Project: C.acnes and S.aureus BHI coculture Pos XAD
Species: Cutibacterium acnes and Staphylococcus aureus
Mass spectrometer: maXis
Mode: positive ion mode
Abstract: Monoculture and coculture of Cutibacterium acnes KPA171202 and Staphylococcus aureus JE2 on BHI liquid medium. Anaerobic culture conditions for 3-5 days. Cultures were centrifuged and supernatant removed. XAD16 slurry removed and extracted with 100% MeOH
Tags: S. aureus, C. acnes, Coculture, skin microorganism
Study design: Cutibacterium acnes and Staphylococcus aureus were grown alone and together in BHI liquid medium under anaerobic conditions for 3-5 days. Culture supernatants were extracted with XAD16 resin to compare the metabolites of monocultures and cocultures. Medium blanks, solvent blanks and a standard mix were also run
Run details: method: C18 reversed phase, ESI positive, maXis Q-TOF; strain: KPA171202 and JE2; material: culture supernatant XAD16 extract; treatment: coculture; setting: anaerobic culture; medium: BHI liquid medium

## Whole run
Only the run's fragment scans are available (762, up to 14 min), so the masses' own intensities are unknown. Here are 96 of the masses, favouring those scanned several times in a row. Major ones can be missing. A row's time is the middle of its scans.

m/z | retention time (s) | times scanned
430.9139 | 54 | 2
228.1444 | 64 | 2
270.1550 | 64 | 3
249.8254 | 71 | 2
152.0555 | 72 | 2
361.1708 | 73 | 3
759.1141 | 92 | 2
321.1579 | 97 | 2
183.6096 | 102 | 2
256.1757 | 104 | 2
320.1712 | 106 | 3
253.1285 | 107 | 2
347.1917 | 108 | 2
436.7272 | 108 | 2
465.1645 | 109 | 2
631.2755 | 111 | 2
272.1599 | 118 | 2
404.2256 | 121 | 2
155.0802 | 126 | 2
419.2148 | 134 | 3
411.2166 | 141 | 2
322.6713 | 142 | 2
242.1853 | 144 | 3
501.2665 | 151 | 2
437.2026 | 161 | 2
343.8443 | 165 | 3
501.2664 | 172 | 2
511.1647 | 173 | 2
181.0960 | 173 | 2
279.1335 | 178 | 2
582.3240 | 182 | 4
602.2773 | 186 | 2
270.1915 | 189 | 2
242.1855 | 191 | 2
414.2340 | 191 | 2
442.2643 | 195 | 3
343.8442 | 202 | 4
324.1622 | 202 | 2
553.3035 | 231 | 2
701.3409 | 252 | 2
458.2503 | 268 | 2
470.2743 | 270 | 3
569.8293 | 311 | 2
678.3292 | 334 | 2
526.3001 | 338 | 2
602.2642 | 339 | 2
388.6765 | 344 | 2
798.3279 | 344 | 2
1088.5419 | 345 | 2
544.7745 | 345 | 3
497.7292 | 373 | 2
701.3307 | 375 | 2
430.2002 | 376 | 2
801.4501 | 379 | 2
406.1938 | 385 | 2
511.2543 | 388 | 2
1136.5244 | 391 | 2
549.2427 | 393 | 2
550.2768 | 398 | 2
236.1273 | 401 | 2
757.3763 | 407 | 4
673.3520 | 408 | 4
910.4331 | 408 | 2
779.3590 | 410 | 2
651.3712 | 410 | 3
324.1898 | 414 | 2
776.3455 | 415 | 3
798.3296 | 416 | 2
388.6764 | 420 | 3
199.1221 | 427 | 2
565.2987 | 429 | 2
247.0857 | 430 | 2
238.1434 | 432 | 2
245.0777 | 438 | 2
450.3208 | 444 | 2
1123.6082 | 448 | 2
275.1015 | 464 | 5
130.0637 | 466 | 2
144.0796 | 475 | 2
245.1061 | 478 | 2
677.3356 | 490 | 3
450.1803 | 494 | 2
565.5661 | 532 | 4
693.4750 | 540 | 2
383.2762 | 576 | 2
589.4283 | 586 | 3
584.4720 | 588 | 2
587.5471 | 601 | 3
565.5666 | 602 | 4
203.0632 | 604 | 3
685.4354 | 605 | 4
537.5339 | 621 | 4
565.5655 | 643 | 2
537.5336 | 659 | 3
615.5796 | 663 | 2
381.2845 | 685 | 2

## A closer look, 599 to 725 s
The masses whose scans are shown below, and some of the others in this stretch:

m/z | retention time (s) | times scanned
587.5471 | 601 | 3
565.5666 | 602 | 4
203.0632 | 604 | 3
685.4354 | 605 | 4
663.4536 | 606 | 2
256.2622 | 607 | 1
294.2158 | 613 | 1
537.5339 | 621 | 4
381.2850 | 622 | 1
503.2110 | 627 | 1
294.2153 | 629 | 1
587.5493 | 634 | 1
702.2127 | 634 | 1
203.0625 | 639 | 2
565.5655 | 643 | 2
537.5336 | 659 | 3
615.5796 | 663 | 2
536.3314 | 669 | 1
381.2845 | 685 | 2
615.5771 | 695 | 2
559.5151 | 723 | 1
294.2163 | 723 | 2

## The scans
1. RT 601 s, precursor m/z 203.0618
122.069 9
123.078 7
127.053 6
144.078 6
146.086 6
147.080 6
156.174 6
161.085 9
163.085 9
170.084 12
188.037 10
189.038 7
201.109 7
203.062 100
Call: Best ion formula, uncertain: C11H11N2S+. This scan alone may not settle the call.

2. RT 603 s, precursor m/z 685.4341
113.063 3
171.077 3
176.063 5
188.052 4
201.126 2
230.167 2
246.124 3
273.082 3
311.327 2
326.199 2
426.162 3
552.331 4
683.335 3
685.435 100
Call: Best ion formula, uncertain: C42H63NaO4P+. Another ion of the same compound would help confirm this.

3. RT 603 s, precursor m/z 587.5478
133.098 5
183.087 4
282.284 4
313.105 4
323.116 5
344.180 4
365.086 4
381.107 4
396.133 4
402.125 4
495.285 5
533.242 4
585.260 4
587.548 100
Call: The ion is C36H72N2NaO2+. Another ion of the same compound would help confirm this.

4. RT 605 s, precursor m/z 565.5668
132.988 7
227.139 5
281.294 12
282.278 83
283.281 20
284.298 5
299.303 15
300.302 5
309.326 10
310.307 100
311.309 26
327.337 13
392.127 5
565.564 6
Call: Likely N-[2-(hexadecanoylamino)ethyl]octadecanamide, CCCCCCCCCCCCCCCCCC(=O)NCCNC(=O)CCCCCCCCCCCCCCC or a close isomer (C36H72N2O2, [M+H]+). (p = 0.74) Class: Fatty Acyls. This scan alone may not settle the call.

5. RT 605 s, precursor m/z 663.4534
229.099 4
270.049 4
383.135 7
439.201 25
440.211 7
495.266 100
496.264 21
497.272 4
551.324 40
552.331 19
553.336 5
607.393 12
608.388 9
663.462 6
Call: Assigned product ions: 551.324 C34H48O4P+, 439.201 C26H32O4P+. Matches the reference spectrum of Tris(2,4-di-tert-butylphenyl)phosphate. Formula C42H63O4P, ion [M+H]+, structure CC(C)(C)c1ccc(OP(=O)(Oc2ccc(C(C)(C)C)cc2C(C)(C)C)Oc2ccc(C(C)(C)C)cc2C(C)(C)C)c(C(C)(C)C)c1. Belongs to Organic acids and derivatives > Organic phosphoric acids and derivatives.

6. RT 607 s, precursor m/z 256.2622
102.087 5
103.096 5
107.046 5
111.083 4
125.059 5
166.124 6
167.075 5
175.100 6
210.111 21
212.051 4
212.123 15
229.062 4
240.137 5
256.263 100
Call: Best ion formula, uncertain: C16H34NO+. This scan alone may not settle the call.

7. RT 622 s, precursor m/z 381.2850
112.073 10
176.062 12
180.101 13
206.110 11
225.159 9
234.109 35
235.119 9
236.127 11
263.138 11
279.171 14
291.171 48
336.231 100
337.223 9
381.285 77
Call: Unassigned.

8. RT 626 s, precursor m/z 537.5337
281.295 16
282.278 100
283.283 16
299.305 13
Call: Tentatively N-[2-(hexadecanoylamino)ethyl]hexadecanamide, CCCCCCCCCCCCCCCC(=O)NCCNC(=O)CCCCCCCCCCCCCCC or a related isomer (C34H68N2O2, [M+H]+). (p = 0.68) Class: Fatty Acyls.

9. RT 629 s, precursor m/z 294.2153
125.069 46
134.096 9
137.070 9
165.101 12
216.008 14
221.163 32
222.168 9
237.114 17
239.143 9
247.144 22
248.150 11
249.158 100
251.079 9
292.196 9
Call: No confident match or formula.

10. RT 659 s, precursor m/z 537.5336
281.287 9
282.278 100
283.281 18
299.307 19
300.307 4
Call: Likely formula C34H68N2O2 ([M+H]+, ion C34H69N2O2+). This scan alone may not settle the call. (p = 0.73).
Chance of each structure for C34H68N2O2 [M+H]+:
  N-[2-(hexadecanoylamino)ethyl]hexadecanamide, CCCCCCCCCCCCCCCC(=O)NCCNC(=O)CCCCCCCCCCCCCCC: 22%
  2-hexyl-N-[2-(2-hexyldecanoylamino)ethyl]decanamide, CCCCCCCCC(CCCCCC)C(=O)NCCNC(=O)C(CCCCCC)CCCCCCCC: 3%
  something else: 75%

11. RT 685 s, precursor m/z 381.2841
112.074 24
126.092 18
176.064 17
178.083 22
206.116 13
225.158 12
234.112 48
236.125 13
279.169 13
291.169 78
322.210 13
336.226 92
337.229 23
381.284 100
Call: Losses from the precursor: C3H9N to 322.210. Fragment formulas: 336.226 C18H30N3O3+, 279.169 C15H23N2O3+, 206.116 C12H16NO2+, 112.074 C6H10NO+. Likely formula C20H36N4O3 ([M+H]+, ion C20H37N4O3+).

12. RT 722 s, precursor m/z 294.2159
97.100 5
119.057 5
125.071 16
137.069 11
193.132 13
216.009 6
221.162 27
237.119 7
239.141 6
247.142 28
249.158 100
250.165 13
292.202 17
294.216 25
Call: Losses from the precursor: C2H7N to 249.158. Peaks explained: 249.158 C14H21N2O2+, 221.162 C13H21N2O+, 193.132 C11H17N2O+, 137.069 C7H9N2O+, 97.100 C7H13+. Best ion formula, uncertain: C16H28N3O2+. (p = 0.57)

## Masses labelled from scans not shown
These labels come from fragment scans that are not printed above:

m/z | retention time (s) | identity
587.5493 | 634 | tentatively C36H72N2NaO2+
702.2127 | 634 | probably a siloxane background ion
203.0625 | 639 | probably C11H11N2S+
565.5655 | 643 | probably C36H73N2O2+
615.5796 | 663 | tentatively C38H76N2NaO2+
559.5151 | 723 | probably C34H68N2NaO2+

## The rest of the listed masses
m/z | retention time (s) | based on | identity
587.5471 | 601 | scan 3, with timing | probably [M+Na]+ of the molecule that gives 565.5666 (likely N-[2-(hexadecanoylamino)ethyl]octadecanamide or an isomer), usually a lab contaminant
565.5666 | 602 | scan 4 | likely N-[2-(hexadecanoylamino)ethyl]octadecanamide or an isomer, C36H72N2O2 [M+H]+, usually a lab contaminant
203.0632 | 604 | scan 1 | tentatively C11H11N2S+
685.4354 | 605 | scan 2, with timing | probably [M+Na]+ of the molecule that gives 663.4536 (putatively Tris(2,4-di-tert-butylphenyl)phosphate), usually a lab contaminant
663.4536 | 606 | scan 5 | putatively Tris(2,4-di-tert-butylphenyl)phosphate, C42H63O4P [M+H]+, usually a lab contaminant
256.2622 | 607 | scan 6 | tentatively C16H34NO+
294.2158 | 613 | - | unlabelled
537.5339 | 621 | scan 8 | tentatively N-[2-(hexadecanoylamino)ethyl]hexadecanamide or an isomer, C34H68N2O2 [M+H]+, usually a lab contaminant
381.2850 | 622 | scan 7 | unlabelled
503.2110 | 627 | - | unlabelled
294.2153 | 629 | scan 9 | unlabelled
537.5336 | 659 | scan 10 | probably C34H68N2O2 [M+H]+
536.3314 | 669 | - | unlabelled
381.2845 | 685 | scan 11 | probably C20H36N4O3 [M+H]+
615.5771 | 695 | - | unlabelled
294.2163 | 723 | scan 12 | tentatively C16H28N3O2+

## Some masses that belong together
- At 602 s, 2 masses probably come from one molecule, likely N-[2-(hexadecanoylamino)ethyl]octadecanamide or an isomer (C36H72N2O2), usually a lab contaminant: 565.5666 [M+H]+ and 587.5471 [M+Na]+.
- At 606 s, 2 masses probably come from one molecule, putatively Tris(2,4-di-tert-butylphenyl)phosphate (C42H63O4P), usually a lab contaminant: 663.4536 [M+H]+ and 685.4354 [M+Na]+.